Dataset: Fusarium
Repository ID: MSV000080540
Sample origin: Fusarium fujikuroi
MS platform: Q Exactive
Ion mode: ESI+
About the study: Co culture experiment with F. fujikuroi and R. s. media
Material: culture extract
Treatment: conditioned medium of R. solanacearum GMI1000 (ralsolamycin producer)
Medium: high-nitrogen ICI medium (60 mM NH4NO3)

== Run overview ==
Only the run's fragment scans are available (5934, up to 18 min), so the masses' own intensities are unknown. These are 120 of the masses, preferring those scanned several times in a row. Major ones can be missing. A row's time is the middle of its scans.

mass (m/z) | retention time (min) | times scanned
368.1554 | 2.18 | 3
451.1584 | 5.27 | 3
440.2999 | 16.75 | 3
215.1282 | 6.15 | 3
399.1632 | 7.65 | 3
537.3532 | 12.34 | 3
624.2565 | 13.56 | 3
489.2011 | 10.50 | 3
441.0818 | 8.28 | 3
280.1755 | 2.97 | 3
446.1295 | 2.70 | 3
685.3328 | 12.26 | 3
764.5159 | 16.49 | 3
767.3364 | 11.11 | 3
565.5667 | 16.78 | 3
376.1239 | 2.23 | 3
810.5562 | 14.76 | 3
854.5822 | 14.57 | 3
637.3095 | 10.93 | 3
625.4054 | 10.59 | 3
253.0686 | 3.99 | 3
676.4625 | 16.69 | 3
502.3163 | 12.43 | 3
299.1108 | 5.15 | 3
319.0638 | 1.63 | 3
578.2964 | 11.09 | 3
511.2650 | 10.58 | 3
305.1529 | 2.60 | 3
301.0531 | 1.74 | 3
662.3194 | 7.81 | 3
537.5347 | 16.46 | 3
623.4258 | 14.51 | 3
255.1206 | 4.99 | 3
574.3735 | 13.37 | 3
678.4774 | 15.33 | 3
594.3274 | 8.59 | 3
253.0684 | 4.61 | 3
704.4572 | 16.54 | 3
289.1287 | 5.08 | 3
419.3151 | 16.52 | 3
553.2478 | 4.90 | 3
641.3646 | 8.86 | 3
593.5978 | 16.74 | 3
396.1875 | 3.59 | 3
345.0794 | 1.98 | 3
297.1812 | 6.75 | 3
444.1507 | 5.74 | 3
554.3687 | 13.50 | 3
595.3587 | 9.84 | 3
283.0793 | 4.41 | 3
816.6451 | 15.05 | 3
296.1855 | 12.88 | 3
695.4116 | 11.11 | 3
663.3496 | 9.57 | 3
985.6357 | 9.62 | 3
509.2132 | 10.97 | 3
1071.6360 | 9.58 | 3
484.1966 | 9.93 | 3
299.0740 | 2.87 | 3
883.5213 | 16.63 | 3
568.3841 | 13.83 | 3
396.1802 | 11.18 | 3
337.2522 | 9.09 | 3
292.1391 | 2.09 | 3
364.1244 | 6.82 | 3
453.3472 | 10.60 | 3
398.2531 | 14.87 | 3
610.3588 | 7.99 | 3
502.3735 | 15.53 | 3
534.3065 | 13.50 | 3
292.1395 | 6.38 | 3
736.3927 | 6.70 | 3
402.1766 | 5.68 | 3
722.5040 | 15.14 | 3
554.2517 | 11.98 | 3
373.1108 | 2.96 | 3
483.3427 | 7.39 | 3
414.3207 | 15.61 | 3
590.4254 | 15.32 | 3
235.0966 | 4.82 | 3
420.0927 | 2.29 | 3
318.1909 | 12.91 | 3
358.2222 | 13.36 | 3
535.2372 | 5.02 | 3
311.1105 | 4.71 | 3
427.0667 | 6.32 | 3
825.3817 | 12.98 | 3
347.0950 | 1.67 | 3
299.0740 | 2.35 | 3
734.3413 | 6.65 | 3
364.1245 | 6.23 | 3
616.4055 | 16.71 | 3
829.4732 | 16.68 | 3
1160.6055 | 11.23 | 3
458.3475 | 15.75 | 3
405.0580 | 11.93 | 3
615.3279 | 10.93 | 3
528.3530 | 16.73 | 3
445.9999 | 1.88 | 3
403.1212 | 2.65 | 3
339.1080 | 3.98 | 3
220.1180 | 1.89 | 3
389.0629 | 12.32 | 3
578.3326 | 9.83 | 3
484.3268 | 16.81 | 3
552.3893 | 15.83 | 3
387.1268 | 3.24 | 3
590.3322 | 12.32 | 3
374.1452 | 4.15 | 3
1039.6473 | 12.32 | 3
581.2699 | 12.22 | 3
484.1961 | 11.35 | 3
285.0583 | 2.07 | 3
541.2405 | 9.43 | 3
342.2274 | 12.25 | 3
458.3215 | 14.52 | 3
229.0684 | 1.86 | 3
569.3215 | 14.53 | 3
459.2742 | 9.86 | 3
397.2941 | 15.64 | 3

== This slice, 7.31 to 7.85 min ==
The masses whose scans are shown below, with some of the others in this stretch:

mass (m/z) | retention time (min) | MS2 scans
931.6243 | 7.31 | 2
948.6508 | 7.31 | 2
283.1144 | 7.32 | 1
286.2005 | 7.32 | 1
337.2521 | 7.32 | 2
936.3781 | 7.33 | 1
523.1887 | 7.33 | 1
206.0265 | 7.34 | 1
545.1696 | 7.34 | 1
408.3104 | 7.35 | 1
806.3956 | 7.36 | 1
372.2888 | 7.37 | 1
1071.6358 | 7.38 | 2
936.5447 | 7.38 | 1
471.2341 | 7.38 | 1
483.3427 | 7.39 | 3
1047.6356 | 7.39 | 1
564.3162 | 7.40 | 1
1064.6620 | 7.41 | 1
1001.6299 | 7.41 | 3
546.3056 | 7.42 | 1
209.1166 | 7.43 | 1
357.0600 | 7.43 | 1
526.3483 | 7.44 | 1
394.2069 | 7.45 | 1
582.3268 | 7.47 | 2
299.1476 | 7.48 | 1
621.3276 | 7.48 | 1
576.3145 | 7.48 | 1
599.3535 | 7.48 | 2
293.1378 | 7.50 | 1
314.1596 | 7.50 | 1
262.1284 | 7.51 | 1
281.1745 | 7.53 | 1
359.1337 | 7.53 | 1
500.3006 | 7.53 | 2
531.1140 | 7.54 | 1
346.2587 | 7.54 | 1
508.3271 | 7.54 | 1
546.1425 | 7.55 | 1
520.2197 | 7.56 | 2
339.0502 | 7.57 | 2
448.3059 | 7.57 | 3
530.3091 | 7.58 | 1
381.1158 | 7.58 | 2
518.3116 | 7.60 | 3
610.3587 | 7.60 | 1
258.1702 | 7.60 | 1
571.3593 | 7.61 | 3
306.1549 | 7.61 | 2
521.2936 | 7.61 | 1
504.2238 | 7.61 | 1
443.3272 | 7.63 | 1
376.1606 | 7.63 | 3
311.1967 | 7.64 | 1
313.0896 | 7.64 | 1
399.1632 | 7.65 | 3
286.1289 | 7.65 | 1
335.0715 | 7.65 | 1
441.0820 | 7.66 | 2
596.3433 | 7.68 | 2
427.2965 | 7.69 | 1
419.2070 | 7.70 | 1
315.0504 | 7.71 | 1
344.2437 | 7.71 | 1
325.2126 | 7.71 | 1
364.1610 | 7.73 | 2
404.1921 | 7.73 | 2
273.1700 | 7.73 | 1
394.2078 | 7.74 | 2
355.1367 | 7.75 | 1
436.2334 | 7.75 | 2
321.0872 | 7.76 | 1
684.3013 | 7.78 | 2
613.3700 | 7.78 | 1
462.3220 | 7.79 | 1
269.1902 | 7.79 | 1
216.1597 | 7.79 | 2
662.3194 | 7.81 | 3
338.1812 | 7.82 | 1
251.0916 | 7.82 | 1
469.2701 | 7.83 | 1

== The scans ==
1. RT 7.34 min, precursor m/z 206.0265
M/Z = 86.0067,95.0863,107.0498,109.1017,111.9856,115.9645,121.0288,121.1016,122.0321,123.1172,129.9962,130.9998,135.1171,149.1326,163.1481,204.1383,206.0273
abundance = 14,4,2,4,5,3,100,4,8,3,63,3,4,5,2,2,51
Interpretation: Tentative composition C10H8NO2S+. This spectrum alone may not be enough to confirm it. (p = 0.82).
Peak formulas, by exact mass: m/z 86.0067 C3H4NS+; m/z 111.9856 C4H2NOS+; m/z 121.0288 C7H5O2+; m/z 129.9962 C4H4NO2S+; m/z 206.0273 C10H8NO2S+ (precursor)
Structure candidates for C10H7NO2S [M+H]+, most likely first: (4-hydroxyphenyl)-(1,3-thiazol-2-yl)methanone, O=C(c1ccc(O)cc1)c1nccs1: 0.32; (2-hydroxyphenyl)-(1,3-thiazol-2-yl)methanone, O=C(c1nccs1)c1ccccc1O: 0.23; other: 0.45

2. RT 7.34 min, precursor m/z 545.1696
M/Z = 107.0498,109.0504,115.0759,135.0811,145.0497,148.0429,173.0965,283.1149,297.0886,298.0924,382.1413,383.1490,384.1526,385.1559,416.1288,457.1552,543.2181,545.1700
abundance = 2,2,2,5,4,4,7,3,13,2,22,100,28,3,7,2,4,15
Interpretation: Ranked ion formulas (unconfirmed): C25H29N4O8S+ 0.08.

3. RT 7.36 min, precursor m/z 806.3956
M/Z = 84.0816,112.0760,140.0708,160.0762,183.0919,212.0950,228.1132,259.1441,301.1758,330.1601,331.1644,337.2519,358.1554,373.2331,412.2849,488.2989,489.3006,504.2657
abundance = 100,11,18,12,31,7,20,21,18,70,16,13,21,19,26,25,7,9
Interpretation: Fragments with one fitting formula: 140.0708 C7H10NO2+, 112.0760 C6H10NO+, 84.0816 C5H10N+. Often a marker: 84.0816 (lysine or pipecolate immonium); isomers are possible.

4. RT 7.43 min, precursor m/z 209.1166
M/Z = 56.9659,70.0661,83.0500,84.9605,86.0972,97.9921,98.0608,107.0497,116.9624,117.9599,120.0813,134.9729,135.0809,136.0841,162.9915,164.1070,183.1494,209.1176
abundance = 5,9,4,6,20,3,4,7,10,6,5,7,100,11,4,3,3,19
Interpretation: Fragments with one fitting formula: 135.0809 C9H11O+, 107.0497 C7H7O+, 86.0972 C5H12N+. Often a marker: 86.0972 (leucine or isoleucine immonium); isomers are possible.

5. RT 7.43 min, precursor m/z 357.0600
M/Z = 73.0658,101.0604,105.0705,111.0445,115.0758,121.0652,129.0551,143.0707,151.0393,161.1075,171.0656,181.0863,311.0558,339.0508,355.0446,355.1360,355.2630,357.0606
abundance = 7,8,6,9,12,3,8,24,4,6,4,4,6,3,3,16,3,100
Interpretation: Tentative composition C18H13O8+.

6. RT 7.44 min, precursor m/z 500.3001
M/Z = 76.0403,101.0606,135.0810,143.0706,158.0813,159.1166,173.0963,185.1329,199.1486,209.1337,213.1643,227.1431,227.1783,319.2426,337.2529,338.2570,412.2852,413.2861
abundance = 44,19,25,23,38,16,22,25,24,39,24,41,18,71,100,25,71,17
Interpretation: Fragments with one fitting formula: 135.0810 C9H11O+, 101.0606 C5H9O2+.

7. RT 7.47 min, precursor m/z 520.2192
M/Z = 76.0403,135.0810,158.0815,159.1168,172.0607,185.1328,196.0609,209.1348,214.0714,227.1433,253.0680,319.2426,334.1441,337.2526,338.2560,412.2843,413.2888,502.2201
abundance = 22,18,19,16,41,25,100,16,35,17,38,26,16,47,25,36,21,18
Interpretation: Tentative composition C26H34NO10+. A better scan would help confirm this. (p = 0.74).
Peak formulas, by exact mass: m/z 76.0403 C2H6NO2+; m/z 135.0810 C9H11O+; m/z 158.0815 C7H12NO3+; m/z 159.1168 C12H15+; m/z 172.0607 C7H10NO4+; m/z 185.1328 C14H17+; m/z 196.0609 C9H10NO4+; m/z 214.0714 C9H12NO5+; m/z 227.1433 C16H19O+

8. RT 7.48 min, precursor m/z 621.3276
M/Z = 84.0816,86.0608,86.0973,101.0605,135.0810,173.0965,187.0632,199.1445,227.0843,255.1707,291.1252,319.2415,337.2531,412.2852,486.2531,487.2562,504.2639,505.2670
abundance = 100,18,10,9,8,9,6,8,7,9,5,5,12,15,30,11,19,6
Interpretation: Fragments with one fitting formula: 135.0810 C9H11O+, 101.0605 C5H9O2+, 86.0973 C5H12N+, 86.0608 C4H8NO+, 84.0816 C5H10N+. Often a marker: 84.0816 (lysine or pipecolate immonium); isomers are possible.

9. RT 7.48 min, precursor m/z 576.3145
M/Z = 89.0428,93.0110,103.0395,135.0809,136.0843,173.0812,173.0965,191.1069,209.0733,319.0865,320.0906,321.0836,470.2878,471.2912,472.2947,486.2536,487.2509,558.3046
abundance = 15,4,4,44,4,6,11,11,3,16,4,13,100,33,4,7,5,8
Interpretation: Tentative composition C29H47NNaO9+. This ion alone may not settle the call. (p = 0.72).
Peak formulas, by exact mass: m/z 103.0395 C4H7O3+; m/z 135.0809 C9H11O+; m/z 173.0812 C8H13O4+; m/z 173.0965 C12H13O+; m/z 191.1069 C12H15O2+; m/z 321.0836 C13H16NNaO7+•; m/z 470.2878 C26H41NNaO5+; m/z 558.3046 C29H45NNaO8+

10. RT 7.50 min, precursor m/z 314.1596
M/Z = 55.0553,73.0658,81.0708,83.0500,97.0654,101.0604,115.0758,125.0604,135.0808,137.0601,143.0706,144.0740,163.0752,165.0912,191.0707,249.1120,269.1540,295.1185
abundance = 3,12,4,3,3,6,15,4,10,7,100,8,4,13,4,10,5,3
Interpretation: C15H24NO6+; most likely C15H20O6 as [M+NH4]+. No structure assigned. (p = 0.76).
Peak formulas, by exact mass: m/z 73.0658 C4H9O+; m/z 101.0604 C5H9O2+; m/z 115.0758 C6H11O2+; m/z 135.0808 C9H11O+; m/z 137.0601 C8H9O2+; m/z 165.0912 C10H13O2+; m/z 249.1120 C14H17O4+

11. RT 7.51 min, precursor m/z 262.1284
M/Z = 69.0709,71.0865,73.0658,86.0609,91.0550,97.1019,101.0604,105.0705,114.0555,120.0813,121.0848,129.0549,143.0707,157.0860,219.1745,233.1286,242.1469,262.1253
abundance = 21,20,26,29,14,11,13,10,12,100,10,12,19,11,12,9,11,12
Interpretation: Tentative composition C11H20NO6+. This ion alone may not settle the call. (p = 0.53).
Peak formulas, by exact mass: m/z 69.0709 C5H9+; m/z 71.0865 C5H11+; m/z 73.0658 C4H9O+; m/z 91.0550 C7H7+; m/z 97.1019 C7H13+; m/z 101.0604 C5H9O2+; m/z 105.0705 C8H9+; m/z 129.0549 C6H9O3+; m/z 157.0860 C8H13O3+

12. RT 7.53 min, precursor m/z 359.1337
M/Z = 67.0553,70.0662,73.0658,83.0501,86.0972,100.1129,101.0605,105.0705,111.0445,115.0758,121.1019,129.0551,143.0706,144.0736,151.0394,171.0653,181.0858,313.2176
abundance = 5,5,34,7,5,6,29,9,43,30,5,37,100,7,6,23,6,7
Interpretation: Tentative composition C16H23O9+. This spectrum alone may not be enough to confirm it. (p = 0.71).
Peak formulas, by exact mass: m/z 67.0553 C5H7+; m/z 73.0658 C4H9O+; m/z 83.0501 C5H7O+; m/z 101.0605 C5H9O2+; m/z 105.0705 C8H9+; m/z 111.0445 C6H7O2+; m/z 115.0758 C6H11O2+; m/z 121.1019 C9H13+; m/z 129.0551 C6H9O3+; m/z 151.0394 C8H7O3+; m/z 171.0653 C8H11O4+; m/z 181.0858 C10H13O3+

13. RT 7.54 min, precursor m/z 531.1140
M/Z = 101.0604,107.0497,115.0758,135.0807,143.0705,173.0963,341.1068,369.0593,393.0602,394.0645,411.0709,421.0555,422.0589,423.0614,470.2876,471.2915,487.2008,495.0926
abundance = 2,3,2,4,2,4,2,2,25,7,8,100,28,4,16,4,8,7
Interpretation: No annotation.

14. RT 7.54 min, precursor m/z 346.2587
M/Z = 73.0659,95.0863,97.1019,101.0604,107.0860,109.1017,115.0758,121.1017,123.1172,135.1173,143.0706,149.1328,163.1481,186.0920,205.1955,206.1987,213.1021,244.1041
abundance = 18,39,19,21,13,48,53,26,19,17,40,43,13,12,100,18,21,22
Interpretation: Ranked ion formulas (unconfirmed): C18H36NO5+ 0.72. Under C18H36NO5+: peaks explained: 205.1955 C15H25+, 163.1481 C12H19+, 149.1328 C11H17+, 135.1173 C10H15+, 123.1172 C9H15+, 121.1017 C9H13+, 115.0758 C6H11O2+, 109.1017 C8H13+, 107.0860 C8H11+, 101.0604 C5H9O2+, 97.1019 C7H13+, 95.0863 C7H11+, 73.0659 C4H9O+.

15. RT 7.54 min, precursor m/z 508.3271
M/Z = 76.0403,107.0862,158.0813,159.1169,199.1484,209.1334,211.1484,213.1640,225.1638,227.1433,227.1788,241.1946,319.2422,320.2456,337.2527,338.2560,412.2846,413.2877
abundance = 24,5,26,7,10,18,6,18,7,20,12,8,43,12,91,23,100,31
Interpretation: C28H46NO7+; most likely C28H45NO7 as [M+H]+. No structure assigned.

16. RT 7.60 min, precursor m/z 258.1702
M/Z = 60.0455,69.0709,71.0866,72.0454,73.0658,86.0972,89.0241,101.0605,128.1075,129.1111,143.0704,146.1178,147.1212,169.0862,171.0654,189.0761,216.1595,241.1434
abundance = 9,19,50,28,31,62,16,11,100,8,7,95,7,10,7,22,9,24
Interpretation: Ranked ion formulas (unconfirmed): C13H24NO4+ 0.76. Under C13H24NO4+: fragment formulas: 241.1434 C13H21O4+, 216.1595 C11H22NO3+, 171.0654 C8H11O4+, 169.0862 C9H13O3+, 146.1178 C7H16NO2+, 128.1075 C7H14NO+, 101.0605 C5H9O2+, 89.0241 C3H5O3+, 86.0972 C5H12N+, 73.0658 C4H9O+, 72.0454 C3H6NO+, 71.0866 C5H11+, 69.0709 C5H9+, 60.0455 C2H6NO+.

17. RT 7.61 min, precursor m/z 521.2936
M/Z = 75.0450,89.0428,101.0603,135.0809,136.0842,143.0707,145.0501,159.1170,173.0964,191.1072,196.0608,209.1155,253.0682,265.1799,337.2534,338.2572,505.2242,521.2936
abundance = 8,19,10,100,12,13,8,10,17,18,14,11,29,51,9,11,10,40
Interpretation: Fragments with one fitting formula: 159.1170 C12H15+, 145.0501 C6H9O4+, 135.0809 C9H11O+, 101.0603 C5H9O2+, 75.0450 C3H7O2+.

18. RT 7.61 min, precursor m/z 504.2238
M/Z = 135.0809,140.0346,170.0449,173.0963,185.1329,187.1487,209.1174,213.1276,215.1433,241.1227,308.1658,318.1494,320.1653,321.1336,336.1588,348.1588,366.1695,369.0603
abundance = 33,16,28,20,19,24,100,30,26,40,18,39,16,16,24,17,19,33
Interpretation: Fragments with one fitting formula: 140.0346 C6H6NO3+, 135.0809 C9H11O+. Ranked ion formulas (unconfirmed): C26H34NO9+ 0.17.

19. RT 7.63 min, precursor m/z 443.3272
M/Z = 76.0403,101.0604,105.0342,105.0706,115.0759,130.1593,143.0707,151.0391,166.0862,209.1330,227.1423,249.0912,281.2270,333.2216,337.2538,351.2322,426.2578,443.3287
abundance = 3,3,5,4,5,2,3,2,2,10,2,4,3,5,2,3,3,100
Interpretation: Fragments with one fitting formula: 130.1593 C8H20N+, 115.0759 C6H11O2+, 105.0706 C8H9+, 101.0604 C5H9O2+. Ranked ion formulas (unconfirmed): C27H43N2O3+ 0.29.

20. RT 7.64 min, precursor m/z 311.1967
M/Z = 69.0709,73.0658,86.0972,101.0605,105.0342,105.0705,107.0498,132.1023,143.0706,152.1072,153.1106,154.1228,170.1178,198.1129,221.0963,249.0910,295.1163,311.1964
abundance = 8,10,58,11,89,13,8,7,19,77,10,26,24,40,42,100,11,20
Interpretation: Fragments with one fitting formula: 132.1023 C6H14NO2+, 107.0498 C7H7O+, 105.0705 C8H9+, 101.0605 C5H9O2+, 86.0972 C5H12N+. Often a marker: 86.0972 (leucine or isoleucine immonium); isomers are possible.

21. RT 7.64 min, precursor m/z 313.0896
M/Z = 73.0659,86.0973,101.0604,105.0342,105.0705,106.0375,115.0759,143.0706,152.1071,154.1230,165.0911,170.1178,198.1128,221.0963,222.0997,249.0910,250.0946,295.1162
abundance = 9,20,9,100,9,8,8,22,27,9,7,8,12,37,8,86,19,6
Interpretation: Fragments with one fitting formula: 115.0759 C6H11O2+, 105.0705 C8H9+, 101.0604 C5H9O2+, 86.0973 C5H12N+. Often a marker: 86.0973 (leucine or isoleucine immonium); isomers are possible.

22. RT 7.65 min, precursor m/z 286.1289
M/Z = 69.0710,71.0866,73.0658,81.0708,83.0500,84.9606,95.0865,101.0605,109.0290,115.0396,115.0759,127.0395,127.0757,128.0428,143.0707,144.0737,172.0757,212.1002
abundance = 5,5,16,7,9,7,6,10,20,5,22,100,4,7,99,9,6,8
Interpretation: C13H20NO6+; most likely C13H16O6 as [M+NH4]+. No structure assigned. (p = 0.88).
Peak formulas, by exact mass: m/z 69.0710 C5H9+; m/z 71.0866 C5H11+; m/z 73.0658 C4H9O+; m/z 81.0708 C6H9+; m/z 83.0500 C5H7O+; m/z 95.0865 C7H11+; m/z 101.0605 C5H9O2+; m/z 109.0290 C6H5O2+; m/z 115.0396 C5H7O3+; m/z 115.0759 C6H11O2+; m/z 127.0395 C6H7O3+; m/z 127.0757 C7H11O2+; m/z 172.0757 C11H10NO+

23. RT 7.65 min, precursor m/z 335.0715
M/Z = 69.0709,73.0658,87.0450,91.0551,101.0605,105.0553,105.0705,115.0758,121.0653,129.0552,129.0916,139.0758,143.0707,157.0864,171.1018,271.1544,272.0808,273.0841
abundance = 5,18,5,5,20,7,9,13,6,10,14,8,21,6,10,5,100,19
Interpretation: Fragments with one fitting formula: 129.0916 C7H13O2+, 129.0552 C6H9O3+, 121.0653 C8H9O+, 115.0758 C6H11O2+, 105.0705 C8H9+, 105.0553 C4H9O3+, 101.0605 C5H9O2+, 91.0551 C7H7+.

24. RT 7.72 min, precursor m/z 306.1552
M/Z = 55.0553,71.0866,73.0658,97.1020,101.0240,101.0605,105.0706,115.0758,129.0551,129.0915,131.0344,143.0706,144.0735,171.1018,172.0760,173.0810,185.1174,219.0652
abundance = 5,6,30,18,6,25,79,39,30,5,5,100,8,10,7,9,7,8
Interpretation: Tentative composition C13H24NO7+. (p = 0.67).
Peak formulas, by exact mass: m/z 55.0553 C4H7+; m/z 71.0866 C5H11+; m/z 73.0658 C4H9O+; m/z 97.1020 C7H13+; m/z 101.0240 C4H5O3+; m/z 101.0605 C5H9O2+; m/z 105.0706 C8H9+; m/z 115.0758 C6H11O2+; m/z 129.0551 C6H9O3+; m/z 129.0915 C7H13O2+; m/z 131.0344 C5H7O4+; m/z 171.1018 C9H15O3+; m/z 172.0760 C11H10NO+; m/z 173.0810 C8H13O4+; m/z 185.1174 C10H17O3+

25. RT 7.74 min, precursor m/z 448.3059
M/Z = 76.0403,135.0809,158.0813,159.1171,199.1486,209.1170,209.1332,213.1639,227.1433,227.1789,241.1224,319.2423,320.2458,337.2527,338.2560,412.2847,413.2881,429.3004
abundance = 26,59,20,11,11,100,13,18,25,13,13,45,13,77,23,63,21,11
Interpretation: Likely glycocholic acid, CC(CCC(=O)NCC(=O)O)C1CCC2C3C(O)CC4CC(O)CCC4(C)C3CC(O)C12C or a close isomer (C26H43NO6, [M+H-H2O]+). (p = 0.78).
Peak formulas, by exact mass: m/z 76.0403 C2H6NO2+; m/z 135.0809 C9H11O+; m/z 158.0813 C7H12NO3+; m/z 159.1171 C12H15+; m/z 199.1486 C15H19+; m/z 209.1170 C12H17O3+; m/z 209.1332 C16H17+; m/z 213.1639 C16H21+; m/z 227.1433 C16H19O+; m/z 241.1224 C16H17O2+; m/z 319.2423 C24H31+; m/z 337.2527 C24H33O+; m/z 412.2847 C26H38NO3+

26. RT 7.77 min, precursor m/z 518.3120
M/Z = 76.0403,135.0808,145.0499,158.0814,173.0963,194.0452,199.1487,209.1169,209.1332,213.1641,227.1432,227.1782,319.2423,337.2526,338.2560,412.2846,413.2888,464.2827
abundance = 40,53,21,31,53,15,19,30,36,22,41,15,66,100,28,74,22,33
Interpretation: Mass differences fit 3 H2O to 464.2827. Fragments with one fitting formula: 135.0808 C9H11O+, 76.0403 C2H6NO2+.

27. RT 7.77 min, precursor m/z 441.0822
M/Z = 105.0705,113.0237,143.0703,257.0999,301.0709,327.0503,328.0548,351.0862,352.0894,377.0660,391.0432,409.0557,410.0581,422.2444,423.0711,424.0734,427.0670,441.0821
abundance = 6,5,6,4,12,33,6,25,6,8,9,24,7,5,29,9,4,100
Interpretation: Tentative composition C22H17O10+. (p = 0.65).
Peak formulas, by exact mass: m/z 105.0705 C8H9+; m/z 113.0237 C5H5O3+; m/z 301.0709 C16H13O6+; m/z 327.0503 C17H11O7+; m/z 351.0862 C20H15O6+; m/z 377.0660 C21H13O7+; m/z 409.0557 C21H13O9+; m/z 423.0711 C22H15O9+; m/z 427.0670 C21H15O10+; m/z 441.0821 C22H17O10+ (precursor)

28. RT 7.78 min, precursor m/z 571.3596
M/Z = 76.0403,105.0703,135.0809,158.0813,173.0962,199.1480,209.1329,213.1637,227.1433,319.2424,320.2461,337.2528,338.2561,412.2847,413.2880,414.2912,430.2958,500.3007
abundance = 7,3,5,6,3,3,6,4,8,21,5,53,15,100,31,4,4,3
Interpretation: Tentative composition C29H51N2O9+.

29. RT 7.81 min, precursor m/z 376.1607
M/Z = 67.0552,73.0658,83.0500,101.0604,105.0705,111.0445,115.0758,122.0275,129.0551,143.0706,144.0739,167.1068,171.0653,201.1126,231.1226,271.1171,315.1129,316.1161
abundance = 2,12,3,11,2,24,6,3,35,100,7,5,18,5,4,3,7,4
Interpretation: Ranked ion formulas (unconfirmed): C16H26NO9+ 0.53; C17H30NO4S2+ 0.27. Top candidate: [M+NH4]+ of C16H22O9. Under C16H26NO9+: peaks explained: 201.1126 C10H17O4+, 171.0653 C8H11O4+, 167.1068 C10H15O2+, 129.0551 C6H9O3+, 115.0758 C6H11O2+, 111.0445 C6H7O2+, 101.0604 C5H9O2+, 73.0658 C4H9O+.

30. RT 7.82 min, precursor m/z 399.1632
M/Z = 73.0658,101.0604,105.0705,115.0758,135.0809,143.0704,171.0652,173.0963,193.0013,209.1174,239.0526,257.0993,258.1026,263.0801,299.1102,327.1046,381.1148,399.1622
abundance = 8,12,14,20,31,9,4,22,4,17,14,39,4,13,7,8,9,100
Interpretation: Fragments with one fitting formula: 135.0809 C9H11O+, 115.0758 C6H11O2+, 105.0705 C8H9+, 101.0604 C5H9O2+.

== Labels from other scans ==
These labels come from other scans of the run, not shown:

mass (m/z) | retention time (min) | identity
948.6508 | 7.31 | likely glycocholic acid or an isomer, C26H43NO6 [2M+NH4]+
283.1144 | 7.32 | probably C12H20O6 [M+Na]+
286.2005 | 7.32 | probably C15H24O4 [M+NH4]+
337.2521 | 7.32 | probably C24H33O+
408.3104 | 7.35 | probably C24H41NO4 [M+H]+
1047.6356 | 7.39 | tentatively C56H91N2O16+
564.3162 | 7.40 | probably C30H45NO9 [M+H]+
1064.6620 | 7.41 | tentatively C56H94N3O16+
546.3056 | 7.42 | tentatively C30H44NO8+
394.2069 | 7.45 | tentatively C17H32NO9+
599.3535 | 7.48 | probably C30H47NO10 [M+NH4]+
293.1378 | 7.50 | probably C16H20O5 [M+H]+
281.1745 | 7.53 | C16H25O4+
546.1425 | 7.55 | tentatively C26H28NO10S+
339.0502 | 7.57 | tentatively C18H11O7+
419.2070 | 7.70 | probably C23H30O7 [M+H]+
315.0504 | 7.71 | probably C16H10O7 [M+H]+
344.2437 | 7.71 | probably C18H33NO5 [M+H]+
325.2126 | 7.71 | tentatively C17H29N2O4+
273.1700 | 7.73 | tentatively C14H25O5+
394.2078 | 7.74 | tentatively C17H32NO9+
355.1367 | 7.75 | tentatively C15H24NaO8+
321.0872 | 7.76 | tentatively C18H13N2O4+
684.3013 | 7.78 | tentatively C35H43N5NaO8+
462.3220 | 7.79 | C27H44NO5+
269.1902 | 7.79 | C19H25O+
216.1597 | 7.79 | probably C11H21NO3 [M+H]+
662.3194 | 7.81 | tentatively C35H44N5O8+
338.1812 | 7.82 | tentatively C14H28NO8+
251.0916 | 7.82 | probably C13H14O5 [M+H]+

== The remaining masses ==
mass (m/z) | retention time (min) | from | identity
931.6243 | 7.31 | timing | probably [2M+H]+ of the molecule that gives 948.6508 (likely glycocholic acid or an isomer)
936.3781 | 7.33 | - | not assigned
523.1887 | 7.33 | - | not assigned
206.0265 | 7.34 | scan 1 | tentatively C10H8NO2S+
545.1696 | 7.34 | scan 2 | not assigned
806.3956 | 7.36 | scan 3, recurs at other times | not assigned (perhaps background, or a peak's tail)
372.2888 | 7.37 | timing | probably [M+H-2H2O]+ of the molecule that gives 408.3104 (C24H41NO4)
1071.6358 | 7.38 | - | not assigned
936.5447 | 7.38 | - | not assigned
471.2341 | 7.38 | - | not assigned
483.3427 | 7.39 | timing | probably [M+NH4]+ of the molecule that gives 948.6508 (likely glycocholic acid or an isomer)
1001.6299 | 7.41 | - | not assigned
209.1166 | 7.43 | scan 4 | not assigned
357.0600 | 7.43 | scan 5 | tentatively C18H13O8+
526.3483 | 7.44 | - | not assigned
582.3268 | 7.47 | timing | probably [M+H]+ of the molecule that gives 599.3535 (C30H47NO10)
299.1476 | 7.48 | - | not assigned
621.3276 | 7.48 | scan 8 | not assigned
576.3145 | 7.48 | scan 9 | tentatively C29H47NNaO9+
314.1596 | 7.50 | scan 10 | probably C15H20O6 [M+NH4]+
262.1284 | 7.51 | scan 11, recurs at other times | tentatively C11H20NO6+ (perhaps background, or a peak's tail)
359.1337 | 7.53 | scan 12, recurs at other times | tentatively C16H23O9+ (perhaps background, or a peak's tail)
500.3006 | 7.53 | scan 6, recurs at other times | not assigned (perhaps background, or a peak's tail)
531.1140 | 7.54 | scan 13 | not assigned
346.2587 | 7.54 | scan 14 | not assigned
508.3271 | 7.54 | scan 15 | probably C28H45NO7 [M+H]+
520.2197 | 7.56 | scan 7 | tentatively C26H34NO10+
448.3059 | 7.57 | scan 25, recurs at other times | likely glycocholic acid or an isomer, C26H43NO6 [M+H-H2O]+ (perhaps background, or a peak's tail)
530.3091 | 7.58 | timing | probably [M+Na]+ of the molecule that gives 508.3271 (C28H45NO7)
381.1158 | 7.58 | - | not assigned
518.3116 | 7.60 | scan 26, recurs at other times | not assigned (perhaps background, or a peak's tail)
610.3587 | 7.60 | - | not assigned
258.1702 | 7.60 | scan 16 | not assigned
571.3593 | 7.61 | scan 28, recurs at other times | tentatively C29H51N2O9+ (perhaps background, or a peak's tail)
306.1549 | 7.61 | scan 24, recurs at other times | tentatively C13H24NO7+ (perhaps background, or a peak's tail)
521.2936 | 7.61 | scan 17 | not assigned
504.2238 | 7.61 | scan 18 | not assigned
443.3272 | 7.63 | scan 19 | not assigned
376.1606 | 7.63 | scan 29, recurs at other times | not assigned (perhaps background, or a peak's tail)
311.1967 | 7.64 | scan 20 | not assigned
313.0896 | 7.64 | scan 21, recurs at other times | not assigned (perhaps background, or a peak's tail)
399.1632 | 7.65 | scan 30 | not assigned
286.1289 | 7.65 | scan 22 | probably C13H16O6 [M+NH4]+
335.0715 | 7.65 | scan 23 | not assigned
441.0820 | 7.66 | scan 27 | tentatively C22H17O10+
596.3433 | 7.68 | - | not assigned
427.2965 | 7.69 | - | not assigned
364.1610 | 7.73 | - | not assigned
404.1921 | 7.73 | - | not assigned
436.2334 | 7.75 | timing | probably [M+NH4]+ of the molecule that gives 419.2070 (C23H30O7)
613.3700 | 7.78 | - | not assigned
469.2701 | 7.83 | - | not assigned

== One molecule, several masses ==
- At 7.31 min, 3 masses probably come from one molecule, likely glycocholic acid or an isomer (C26H43NO6): 948.6508 [2M+NH4]+, 483.3427 [M+NH4]+ and 931.6243 [2M+H]+.
- At 7.35 min, 2 masses probably come from one molecule, C24H41NO4: 408.3104 [M+H]+ and 372.2888 [M+H-2H2O]+.
- At 7.48 min, 2 masses probably come from one molecule, C30H47NO10: 599.3535 [M+NH4]+ and 582.3268 [M+H]+.
- At 7.54 min, 2 masses probably come from one molecule, C28H45NO7: 508.3271 [M+H]+ and 530.3091 [M+Na]+.
- At 7.70 min, 2 masses probably come from one molecule, C23H30O7: 419.2070 [M+H]+ and 436.2334 [M+NH4]+.